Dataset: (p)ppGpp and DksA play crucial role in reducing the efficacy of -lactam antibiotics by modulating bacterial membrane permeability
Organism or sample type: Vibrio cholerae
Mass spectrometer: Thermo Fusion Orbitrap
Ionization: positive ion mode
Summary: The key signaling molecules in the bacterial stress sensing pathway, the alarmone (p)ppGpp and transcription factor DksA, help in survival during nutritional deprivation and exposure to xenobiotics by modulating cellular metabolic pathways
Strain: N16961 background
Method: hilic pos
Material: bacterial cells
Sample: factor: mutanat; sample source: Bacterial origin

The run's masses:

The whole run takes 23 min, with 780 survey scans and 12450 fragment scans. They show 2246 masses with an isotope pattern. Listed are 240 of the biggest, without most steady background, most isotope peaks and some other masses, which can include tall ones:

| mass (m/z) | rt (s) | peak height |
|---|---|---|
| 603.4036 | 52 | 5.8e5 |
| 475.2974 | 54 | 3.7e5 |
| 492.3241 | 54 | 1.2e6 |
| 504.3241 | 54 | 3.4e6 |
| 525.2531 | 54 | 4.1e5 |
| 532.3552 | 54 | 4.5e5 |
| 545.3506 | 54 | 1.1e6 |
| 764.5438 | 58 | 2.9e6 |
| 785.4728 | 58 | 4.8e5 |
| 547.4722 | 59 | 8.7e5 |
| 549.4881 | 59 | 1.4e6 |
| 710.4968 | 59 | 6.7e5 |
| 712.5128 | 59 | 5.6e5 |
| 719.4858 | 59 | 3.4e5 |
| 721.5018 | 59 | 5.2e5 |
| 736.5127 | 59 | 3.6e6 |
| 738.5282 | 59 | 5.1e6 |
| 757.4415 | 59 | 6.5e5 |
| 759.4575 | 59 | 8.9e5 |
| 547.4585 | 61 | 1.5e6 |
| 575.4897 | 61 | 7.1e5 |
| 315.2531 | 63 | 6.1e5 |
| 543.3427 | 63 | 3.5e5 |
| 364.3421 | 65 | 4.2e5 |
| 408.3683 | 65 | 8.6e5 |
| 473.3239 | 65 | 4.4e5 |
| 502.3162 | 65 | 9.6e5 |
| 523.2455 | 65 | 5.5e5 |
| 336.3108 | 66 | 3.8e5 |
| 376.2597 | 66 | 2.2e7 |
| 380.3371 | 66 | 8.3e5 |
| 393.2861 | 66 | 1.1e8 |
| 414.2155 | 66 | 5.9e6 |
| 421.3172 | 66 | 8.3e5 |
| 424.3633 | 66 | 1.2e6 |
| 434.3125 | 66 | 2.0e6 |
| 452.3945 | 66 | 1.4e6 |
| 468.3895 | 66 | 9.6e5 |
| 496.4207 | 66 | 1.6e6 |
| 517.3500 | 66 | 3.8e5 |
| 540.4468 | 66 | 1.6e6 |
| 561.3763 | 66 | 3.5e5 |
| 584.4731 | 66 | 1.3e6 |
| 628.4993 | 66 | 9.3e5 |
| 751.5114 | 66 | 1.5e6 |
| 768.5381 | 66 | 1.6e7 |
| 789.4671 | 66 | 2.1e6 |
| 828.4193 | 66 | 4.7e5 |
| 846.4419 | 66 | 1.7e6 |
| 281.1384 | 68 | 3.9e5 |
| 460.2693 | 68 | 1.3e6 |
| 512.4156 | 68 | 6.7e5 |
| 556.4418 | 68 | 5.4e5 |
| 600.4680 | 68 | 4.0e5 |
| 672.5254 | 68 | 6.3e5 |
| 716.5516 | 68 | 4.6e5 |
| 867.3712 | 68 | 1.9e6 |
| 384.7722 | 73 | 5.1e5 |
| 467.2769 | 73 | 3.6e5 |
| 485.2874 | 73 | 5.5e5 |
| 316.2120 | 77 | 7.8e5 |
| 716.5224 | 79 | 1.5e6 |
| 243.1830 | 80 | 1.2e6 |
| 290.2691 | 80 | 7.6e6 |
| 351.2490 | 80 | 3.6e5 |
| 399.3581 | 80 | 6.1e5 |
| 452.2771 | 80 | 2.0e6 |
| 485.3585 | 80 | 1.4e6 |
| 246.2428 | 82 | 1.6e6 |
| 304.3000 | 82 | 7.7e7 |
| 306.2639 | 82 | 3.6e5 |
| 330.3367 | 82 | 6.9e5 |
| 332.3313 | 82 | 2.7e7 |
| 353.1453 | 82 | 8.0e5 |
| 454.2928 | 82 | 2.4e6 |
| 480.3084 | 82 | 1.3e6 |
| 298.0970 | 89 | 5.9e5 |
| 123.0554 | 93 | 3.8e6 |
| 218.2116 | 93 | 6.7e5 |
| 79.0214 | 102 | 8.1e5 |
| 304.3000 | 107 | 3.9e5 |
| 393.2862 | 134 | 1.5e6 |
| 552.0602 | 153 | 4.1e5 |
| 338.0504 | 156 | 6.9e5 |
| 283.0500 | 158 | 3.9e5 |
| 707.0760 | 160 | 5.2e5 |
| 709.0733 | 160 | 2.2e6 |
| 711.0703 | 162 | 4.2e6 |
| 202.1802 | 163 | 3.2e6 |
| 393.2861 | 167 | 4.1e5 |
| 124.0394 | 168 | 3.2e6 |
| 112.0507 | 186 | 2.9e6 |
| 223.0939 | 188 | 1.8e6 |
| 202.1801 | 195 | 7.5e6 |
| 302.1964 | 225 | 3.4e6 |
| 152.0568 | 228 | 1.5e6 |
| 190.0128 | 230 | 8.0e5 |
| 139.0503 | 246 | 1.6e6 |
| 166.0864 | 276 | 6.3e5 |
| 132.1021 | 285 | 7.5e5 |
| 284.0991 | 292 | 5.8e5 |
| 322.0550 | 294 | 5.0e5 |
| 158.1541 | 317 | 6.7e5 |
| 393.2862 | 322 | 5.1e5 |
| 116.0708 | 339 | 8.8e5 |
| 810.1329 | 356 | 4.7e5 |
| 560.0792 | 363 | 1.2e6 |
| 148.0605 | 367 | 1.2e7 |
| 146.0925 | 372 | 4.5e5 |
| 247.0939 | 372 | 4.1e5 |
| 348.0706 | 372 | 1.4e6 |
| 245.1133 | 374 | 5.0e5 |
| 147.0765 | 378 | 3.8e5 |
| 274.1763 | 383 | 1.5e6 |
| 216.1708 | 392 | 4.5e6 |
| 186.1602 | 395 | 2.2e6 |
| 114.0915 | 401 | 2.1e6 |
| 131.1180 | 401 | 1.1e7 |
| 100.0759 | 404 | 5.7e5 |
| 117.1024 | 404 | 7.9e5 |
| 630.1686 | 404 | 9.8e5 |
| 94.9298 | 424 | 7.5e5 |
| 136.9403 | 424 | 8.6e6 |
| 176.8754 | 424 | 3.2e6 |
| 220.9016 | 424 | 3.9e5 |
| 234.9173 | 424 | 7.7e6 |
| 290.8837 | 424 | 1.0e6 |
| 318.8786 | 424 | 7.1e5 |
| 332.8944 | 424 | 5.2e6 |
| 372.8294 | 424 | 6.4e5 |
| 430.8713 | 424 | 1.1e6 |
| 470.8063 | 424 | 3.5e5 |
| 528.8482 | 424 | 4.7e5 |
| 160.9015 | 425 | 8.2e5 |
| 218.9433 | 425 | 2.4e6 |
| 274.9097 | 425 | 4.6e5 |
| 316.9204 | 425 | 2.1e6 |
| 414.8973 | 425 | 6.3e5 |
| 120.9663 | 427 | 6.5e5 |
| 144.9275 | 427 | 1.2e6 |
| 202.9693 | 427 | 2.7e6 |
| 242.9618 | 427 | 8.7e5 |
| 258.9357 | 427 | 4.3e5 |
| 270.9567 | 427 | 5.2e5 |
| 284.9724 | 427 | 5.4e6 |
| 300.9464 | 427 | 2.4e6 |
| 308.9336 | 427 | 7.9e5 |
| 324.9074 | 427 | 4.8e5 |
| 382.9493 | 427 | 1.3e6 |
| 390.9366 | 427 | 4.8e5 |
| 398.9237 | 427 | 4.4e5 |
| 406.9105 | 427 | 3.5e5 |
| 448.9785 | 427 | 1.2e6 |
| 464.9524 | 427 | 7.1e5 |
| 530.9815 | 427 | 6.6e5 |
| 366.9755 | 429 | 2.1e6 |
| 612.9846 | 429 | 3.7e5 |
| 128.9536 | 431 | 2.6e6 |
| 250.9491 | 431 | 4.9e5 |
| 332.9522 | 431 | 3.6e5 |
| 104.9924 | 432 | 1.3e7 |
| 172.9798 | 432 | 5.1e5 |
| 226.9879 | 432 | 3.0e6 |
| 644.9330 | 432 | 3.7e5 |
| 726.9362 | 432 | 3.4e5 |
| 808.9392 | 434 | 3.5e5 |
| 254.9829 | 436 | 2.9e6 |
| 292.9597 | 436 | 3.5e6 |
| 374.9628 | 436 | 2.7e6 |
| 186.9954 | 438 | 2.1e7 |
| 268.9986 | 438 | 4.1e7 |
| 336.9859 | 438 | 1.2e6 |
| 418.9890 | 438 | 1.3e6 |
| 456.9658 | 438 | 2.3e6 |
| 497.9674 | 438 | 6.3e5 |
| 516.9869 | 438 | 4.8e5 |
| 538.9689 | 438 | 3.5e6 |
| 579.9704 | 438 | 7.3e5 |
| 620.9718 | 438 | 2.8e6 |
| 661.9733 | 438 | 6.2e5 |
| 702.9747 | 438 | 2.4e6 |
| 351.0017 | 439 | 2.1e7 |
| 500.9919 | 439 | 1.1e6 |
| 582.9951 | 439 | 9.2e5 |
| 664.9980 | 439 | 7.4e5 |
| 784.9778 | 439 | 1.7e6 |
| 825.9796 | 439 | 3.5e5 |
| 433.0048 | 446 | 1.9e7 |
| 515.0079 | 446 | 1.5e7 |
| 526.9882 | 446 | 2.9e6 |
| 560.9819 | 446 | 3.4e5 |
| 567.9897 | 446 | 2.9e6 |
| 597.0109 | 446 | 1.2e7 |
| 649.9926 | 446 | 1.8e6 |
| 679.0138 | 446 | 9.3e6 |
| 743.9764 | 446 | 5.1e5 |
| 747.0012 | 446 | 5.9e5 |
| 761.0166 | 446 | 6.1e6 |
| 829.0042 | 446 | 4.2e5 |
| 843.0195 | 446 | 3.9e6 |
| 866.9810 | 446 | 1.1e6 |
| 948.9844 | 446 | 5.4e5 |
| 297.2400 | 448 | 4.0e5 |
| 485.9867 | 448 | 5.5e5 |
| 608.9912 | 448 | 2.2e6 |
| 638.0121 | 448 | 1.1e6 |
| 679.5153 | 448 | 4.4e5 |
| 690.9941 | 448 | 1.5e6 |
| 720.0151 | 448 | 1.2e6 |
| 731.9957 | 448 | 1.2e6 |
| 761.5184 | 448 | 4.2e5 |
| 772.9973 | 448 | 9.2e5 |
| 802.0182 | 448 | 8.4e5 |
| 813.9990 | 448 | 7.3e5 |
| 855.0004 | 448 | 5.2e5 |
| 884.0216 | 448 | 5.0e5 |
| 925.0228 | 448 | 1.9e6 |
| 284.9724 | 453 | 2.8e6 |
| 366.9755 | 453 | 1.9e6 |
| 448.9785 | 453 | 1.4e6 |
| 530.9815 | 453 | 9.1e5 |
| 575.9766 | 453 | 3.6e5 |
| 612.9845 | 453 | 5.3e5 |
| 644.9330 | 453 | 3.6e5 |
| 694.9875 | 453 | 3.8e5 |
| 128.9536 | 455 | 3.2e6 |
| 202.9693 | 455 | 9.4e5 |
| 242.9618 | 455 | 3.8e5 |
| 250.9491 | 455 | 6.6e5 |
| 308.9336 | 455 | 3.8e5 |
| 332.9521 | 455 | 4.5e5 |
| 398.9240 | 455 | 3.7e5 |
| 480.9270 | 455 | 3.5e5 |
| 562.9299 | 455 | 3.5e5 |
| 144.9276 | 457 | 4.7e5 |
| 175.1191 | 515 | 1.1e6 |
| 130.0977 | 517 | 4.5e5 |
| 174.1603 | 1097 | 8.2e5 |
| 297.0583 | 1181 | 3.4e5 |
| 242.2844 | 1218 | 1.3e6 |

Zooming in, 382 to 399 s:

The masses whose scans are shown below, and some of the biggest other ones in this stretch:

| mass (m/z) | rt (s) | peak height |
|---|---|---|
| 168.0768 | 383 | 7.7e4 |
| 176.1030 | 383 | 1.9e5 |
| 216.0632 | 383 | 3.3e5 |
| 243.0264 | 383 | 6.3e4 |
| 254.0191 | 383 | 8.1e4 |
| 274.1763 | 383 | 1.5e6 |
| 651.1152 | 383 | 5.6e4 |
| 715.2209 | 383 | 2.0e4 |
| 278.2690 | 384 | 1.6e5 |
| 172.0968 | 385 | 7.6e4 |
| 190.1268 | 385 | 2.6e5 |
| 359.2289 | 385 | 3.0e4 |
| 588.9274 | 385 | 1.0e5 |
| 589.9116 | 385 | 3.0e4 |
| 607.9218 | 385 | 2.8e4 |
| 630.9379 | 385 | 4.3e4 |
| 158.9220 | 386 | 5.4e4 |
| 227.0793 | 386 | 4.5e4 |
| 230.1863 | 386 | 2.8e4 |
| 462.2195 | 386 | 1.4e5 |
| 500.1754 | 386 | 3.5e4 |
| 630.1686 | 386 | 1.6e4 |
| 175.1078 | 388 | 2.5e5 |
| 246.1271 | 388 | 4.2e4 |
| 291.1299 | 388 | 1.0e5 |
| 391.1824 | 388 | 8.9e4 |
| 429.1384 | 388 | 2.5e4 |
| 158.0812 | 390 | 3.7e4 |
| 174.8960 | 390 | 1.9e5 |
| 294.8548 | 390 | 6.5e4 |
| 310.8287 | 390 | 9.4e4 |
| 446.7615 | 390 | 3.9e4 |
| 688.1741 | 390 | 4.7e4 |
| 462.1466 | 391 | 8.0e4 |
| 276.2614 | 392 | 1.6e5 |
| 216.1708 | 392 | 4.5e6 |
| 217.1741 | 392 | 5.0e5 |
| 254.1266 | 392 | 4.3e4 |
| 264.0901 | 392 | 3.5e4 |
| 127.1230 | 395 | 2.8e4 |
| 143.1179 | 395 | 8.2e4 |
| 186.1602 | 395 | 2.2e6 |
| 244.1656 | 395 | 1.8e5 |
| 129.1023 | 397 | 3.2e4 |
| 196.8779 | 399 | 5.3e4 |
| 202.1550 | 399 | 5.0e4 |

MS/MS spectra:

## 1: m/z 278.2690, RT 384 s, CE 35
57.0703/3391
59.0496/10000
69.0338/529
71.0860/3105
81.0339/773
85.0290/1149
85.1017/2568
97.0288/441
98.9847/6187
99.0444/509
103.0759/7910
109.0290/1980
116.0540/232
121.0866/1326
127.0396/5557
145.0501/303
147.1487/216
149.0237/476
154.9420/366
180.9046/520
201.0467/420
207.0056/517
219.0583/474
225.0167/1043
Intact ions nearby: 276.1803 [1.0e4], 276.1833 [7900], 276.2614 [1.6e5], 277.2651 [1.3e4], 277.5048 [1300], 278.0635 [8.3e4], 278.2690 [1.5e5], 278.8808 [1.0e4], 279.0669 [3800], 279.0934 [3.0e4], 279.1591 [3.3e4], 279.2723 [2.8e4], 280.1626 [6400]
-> Assigned ions: 103.0759 C5H11O2+, 59.0496 C3H7O+, 57.0703 C4H9+. Tentatively 1-[2-(2-methoxyethoxy)ethoxy]decane, CCCCCCCCCCOCCOCCOC or a related isomer (C15H32O3, [M+NH4]+).

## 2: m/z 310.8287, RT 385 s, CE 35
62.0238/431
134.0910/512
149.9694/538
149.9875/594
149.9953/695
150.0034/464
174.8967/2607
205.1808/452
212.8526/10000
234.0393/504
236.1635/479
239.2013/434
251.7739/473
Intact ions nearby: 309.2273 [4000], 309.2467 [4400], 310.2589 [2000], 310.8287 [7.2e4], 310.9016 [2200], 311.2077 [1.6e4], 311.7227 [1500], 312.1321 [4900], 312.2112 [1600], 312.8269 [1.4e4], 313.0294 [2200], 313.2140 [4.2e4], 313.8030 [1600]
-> Reads as inorganic or metal-containing ion.

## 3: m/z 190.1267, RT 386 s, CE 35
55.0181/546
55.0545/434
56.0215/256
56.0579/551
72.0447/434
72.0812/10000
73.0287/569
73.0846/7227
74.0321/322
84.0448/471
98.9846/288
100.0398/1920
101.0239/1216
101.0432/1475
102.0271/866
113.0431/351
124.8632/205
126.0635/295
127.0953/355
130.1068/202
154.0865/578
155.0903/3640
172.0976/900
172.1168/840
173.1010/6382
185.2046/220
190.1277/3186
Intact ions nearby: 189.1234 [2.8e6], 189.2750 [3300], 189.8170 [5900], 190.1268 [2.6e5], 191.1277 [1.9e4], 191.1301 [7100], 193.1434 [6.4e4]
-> Precursor loses NH3 to 173.1010, H2O + NH3 to 155.0903. Ion formula C8H17N2O3+; adduct and structure open. What was isolated is the M+1 isotope of that ion.

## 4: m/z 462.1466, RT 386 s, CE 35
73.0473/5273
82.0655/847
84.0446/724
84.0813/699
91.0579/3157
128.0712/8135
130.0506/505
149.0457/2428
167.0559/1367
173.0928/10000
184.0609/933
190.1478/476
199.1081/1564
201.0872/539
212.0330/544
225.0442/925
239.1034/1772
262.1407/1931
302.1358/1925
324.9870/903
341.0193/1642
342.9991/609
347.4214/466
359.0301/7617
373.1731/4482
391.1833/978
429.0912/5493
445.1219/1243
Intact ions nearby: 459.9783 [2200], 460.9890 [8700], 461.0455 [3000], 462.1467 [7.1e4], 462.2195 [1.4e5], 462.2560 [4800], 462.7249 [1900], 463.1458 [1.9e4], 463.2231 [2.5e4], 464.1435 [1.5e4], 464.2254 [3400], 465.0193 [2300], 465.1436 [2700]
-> Reads as siloxane background ion. The spectrum may be mixed.

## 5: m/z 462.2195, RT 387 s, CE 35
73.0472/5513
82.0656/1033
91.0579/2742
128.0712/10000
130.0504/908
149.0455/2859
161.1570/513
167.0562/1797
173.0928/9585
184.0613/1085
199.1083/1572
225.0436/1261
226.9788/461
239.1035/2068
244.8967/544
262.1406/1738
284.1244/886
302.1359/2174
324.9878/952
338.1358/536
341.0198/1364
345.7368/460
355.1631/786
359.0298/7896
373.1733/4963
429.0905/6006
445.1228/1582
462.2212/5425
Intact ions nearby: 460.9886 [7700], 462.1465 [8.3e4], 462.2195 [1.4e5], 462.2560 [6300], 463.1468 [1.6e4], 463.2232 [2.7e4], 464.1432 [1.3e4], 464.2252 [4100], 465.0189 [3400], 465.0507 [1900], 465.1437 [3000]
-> Peaks explained: 173.0928 C7H13N2O3+, 128.0712 C6H10NO2+. Tentatively Ala-gamma-Glu-meso-Dap-Ala, CC(N)C(=O)NC(CCC(=O)NC(CCCC(N)C(=O)O)C(=O)NC(C)C(=O)O)C(=O)O or a related isomer (C18H31N5O9, [M+H]+).

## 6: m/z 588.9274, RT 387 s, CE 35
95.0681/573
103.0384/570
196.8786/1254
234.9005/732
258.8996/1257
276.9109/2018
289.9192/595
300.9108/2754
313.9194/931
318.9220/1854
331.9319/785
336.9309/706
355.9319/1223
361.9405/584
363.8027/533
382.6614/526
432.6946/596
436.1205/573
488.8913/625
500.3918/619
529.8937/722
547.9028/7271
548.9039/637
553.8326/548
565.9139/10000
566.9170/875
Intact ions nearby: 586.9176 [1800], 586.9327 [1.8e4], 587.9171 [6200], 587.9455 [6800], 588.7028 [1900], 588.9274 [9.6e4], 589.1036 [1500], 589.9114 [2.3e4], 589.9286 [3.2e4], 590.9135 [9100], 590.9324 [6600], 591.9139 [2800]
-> Reads as inorganic or metal-containing ion.

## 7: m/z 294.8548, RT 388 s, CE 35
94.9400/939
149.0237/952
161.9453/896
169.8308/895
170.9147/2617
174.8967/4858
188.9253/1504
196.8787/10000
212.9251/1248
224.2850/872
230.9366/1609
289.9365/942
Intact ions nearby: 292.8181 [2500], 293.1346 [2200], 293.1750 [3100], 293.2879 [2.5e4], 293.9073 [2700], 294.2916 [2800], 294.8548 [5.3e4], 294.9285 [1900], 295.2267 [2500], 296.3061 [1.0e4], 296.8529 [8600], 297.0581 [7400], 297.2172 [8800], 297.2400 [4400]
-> Reads as inorganic or metal-containing ion.

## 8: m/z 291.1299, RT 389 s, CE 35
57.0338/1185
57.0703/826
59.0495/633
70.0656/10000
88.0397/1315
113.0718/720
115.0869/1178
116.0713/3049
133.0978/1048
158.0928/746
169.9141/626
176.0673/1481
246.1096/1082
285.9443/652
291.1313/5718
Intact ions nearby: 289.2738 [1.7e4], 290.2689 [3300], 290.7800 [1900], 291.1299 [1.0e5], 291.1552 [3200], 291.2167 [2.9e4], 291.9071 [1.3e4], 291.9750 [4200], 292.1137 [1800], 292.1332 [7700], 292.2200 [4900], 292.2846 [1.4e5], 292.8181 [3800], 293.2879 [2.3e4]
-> Precursor loses CH3NO to 246.1096. [M+H]+ of C10H18N4O6, probably Argininosuccinic acid, N=C(NCCCC(N)C(=O)O)NC(CC(=O)O)C(=O)O. Class: Carboxylic acids and derivatives.
Structure candidates for C10H18N4O6 [M+H]+, most likely first: 0.71 Argininosuccinic acid, N=C(NCCCC(N)C(=O)O)NC(CC(=O)O)C(=O)O; 0.29 other

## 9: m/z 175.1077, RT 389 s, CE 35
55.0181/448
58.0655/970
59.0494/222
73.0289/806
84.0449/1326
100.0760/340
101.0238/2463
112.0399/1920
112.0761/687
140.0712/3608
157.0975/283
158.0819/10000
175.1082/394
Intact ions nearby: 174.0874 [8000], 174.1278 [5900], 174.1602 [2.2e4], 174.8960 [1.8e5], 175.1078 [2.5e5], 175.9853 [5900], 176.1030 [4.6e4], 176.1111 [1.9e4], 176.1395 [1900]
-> Peaks explained: 158.0819 C7H12NO3+, 140.0712 C7H10NO2+, 112.0399 C5H6NO2+, 101.0238 C4H5O3+, 84.0449 C4H6NO+, 58.0655 C3H8N+. Likely formula C7H14N2O3 ([M+H]+, ion C7H15N2O3+).

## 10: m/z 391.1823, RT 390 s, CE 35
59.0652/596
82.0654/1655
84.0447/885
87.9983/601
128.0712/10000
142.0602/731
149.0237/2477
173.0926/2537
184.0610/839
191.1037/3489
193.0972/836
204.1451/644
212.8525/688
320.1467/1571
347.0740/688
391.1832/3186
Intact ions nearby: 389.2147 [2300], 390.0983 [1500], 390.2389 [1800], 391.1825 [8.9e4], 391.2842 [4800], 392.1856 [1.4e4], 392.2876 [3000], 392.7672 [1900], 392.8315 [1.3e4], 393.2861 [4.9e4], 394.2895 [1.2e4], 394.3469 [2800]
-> Assigned ions: 320.1467 C12H22N3O7+, 191.1037 C7H15N2O4+, 173.0926 C7H13N2O3+, 149.0237 C8H5O3+, 128.0712 C6H10NO2+, 82.0654 C5H8N+. Tentatively alanyl-gamma-glutamyl-meso-diaminopimelic acid, CC(N)C(=O)NC(CCC(=O)NC(CCCC(N)C(=O)O)C(=O)O)C(=O)O or a related isomer (C15H26N4O8, [M+H]+).

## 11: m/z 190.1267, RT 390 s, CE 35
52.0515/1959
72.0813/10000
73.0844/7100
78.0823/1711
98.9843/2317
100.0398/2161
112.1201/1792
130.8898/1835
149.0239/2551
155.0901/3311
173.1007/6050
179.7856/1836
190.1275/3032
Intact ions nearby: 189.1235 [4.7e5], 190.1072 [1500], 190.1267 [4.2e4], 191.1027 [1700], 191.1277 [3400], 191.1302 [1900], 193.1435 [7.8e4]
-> Precursor loses NH3 to 173.1007, H2O + NH3 to 155.0901. Ion formula C8H17N2O3+; adduct and structure open. What was isolated is the M+1 isotope of that ion.

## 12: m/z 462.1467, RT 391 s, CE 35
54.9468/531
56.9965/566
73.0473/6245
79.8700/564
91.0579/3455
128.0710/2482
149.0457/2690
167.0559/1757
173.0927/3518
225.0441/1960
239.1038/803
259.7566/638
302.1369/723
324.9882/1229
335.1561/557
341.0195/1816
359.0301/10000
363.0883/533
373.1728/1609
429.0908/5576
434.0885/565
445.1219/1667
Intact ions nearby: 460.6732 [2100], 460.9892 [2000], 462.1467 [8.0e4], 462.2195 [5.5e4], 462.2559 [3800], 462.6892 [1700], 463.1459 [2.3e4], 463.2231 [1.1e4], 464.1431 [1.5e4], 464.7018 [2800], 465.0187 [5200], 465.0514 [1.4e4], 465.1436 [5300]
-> Reads as siloxane background ion.

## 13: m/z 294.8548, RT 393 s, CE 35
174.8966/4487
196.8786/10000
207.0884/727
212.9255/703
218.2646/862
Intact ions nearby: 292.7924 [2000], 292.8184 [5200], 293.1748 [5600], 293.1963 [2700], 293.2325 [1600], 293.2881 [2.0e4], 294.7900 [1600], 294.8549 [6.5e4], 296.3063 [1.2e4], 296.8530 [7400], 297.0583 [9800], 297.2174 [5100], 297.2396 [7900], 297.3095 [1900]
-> Reads as inorganic or metal-containing ion. A better scan would help confirm this.

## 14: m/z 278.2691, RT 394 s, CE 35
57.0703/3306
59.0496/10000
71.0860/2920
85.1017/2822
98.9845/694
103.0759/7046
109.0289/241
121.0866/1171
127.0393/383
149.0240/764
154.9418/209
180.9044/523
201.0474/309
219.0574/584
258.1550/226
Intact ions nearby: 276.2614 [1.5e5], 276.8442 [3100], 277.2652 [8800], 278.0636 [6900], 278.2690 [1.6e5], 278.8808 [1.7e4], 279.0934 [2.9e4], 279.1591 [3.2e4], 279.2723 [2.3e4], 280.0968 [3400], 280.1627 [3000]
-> Fragment formulas: 103.0759 C5H11O2+, 59.0496 C3H7O+, 57.0703 C4H9+. Tentatively 1-[2-(2-methoxyethoxy)ethoxy]decane, CCCCCCCCCCOCCOCCOC or a related isomer (C15H32O3, [M+NH4]+).

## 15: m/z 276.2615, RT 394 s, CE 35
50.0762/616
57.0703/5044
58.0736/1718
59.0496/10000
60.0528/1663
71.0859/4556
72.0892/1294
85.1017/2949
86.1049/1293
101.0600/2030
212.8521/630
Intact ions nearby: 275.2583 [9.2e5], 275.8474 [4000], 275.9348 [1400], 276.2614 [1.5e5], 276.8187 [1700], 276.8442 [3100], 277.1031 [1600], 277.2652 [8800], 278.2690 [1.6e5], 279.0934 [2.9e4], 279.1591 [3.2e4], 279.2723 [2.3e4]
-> Likely formula C16H34O3 ([M+H]+, ion C16H35O3+). What was isolated is the M+1 isotope of that ion.

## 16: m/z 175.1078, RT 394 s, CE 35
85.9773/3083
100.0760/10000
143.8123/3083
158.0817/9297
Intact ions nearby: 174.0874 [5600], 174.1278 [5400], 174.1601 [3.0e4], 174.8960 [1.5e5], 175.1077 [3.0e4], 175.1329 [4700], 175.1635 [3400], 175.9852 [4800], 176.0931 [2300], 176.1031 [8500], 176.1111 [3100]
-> Precursor loses NH3 to 158.0817, C2H5NO2 to 100.0760. Fragment formulas: 158.0817 C7H12NO3+, 100.0760 C5H10NO+. Likely formula C7H14N2O3 ([M+H]+, ion C7H15N2O3+). The spectrum may be mixed.
Structure candidates for C7H14N2O3 [M+H]+, most likely first: 0.07 2-(5-aminopentanoylamino)acetic acid, NCCCCC(=O)NCC(=O)O (in silico); 0.04 Theanine, CCNC(=O)CCC(N)C(=O)O; 0.03 methyl 5-(carbamoylamino)pentanoate, COC(=O)CCCCNC(N)=O; 0.86 other

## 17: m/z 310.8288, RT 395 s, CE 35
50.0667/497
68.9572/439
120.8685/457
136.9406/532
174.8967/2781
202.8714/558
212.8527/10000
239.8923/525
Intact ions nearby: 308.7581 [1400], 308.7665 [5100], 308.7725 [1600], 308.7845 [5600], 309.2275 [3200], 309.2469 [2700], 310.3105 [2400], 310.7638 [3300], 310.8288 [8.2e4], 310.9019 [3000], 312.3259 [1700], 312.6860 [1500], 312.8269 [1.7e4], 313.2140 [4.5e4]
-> Reads as inorganic or metal-containing ion. A better scan would help confirm this.

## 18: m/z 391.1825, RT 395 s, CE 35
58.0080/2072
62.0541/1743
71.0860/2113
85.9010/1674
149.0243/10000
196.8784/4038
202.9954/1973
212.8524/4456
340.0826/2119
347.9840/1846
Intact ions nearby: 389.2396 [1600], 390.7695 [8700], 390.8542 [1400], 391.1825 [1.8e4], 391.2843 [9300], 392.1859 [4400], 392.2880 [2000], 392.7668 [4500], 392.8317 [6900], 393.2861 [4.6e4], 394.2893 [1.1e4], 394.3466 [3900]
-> Best ion formula, uncertain: C15H27N4O8+. A better scan would help confirm this. Much of the strong signal is not assigned to this ion. The spectrum may be mixed.

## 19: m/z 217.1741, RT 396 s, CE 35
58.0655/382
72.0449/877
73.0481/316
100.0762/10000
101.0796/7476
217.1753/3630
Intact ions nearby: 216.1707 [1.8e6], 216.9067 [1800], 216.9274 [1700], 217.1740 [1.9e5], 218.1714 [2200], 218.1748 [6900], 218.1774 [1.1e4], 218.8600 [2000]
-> Tentatively N-[3-(3-acetamidopropylamino)propyl]acetamide, CC(=O)NCCCNCCCNC(C)=O (C10H21N3O2, [M+H]+). What was isolated is the M+1 isotope of that ion.

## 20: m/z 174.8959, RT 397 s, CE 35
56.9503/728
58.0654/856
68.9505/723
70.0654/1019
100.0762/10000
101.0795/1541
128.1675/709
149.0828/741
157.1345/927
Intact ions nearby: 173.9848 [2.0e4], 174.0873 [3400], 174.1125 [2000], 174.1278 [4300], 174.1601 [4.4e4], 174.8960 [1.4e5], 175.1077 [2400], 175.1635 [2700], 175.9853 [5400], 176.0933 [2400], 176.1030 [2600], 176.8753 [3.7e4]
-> Unknown.

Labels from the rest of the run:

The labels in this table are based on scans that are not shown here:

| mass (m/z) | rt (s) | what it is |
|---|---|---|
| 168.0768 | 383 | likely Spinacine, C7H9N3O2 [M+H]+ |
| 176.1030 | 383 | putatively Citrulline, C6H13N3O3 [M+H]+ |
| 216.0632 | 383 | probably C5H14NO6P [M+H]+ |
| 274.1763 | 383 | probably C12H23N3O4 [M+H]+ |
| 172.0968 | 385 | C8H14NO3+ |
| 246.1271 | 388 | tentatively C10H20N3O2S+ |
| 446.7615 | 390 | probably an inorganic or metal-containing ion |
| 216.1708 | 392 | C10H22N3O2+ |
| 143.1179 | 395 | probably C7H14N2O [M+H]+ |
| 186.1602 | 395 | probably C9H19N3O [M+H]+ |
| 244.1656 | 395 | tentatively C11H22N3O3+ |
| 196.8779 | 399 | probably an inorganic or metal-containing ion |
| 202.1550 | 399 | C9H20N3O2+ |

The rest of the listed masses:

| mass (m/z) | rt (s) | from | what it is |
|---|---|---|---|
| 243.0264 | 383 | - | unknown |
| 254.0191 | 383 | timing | probably [M+K]+ of the molecule that gives 216.0632 (C5H14NO6P) |
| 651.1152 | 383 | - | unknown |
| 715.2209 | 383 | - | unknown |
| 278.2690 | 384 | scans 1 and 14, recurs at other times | tentatively 1-[2-(2-methoxyethoxy)ethoxy]decane or an isomer, C15H32O3 [M+NH4]+, usually a lab contaminant (perhaps background, or a peak's tail) |
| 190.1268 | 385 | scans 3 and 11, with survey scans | probably an isotope peak of 189.1234 |
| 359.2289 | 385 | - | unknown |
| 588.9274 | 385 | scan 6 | probably an inorganic or metal-containing ion |
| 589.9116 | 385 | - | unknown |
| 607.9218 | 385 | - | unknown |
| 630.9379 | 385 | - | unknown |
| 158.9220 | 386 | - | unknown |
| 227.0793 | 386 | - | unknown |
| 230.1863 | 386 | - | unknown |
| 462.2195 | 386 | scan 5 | tentatively Ala-gamma-Glu-meso-Dap-Ala or an isomer, C18H31N5O9 [M+H]+ |
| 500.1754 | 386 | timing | probably [M+K]+ of the molecule that gives 462.2195 (tentatively Ala-gamma-Glu-meso-Dap-Ala or an isomer) |
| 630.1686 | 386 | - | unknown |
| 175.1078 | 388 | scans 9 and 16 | probably C7H14N2O3 [M+H]+ |
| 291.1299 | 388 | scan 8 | likely Argininosuccinic acid, C10H18N4O6 [M+H]+ |
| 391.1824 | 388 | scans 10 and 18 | tentatively alanyl-gamma-glutamyl-meso-diaminopimelic acid or an isomer, C15H26N4O8 [M+H]+ |
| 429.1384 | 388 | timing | probably [M+K]+ of the molecule that gives 391.1824 (C15H26N4O8) |
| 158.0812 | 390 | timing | probably [M+H-NH3]+ of the molecule that gives 175.1078 (C7H14N2O3) |
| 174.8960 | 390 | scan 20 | unknown |
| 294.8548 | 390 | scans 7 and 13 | probably an inorganic or metal-containing ion |
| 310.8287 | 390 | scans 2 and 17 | probably an inorganic or metal-containing ion |
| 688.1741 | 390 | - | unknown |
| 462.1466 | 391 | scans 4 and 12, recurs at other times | probably a siloxane background ion (perhaps background, or a peak's tail) |
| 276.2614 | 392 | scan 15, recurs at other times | perhaps an isotope peak of C16H35O3+ (perhaps background, or a peak's tail) |
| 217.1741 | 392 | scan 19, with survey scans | probably an isotope peak of 216.1708 |
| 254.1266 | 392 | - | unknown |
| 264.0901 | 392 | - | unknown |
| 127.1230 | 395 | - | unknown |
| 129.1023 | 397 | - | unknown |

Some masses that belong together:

- At 383 s, 2 masses probably come from one molecule, C5H14NO6P: 216.0632 [M+H]+ and 254.0191 [M+K]+.
- At 386 s, 2 masses probably come from one molecule, tentatively Ala-gamma-Glu-meso-Dap-Ala or an isomer (C18H31N5O9): 462.2195 [M+H]+ and 500.1754 [M+K]+.
- At 388 s, 2 masses probably come from one molecule, tentatively alanyl-gamma-glutamyl-meso-diaminopimelic acid or an isomer (C15H26N4O8): 391.1824 [M+H]+ and 429.1384 [M+K]+.
- At 388 s, 2 masses probably come from one molecule, C7H14N2O3: 175.1078 [M+H]+ and 158.0812 [M+H-NH3]+.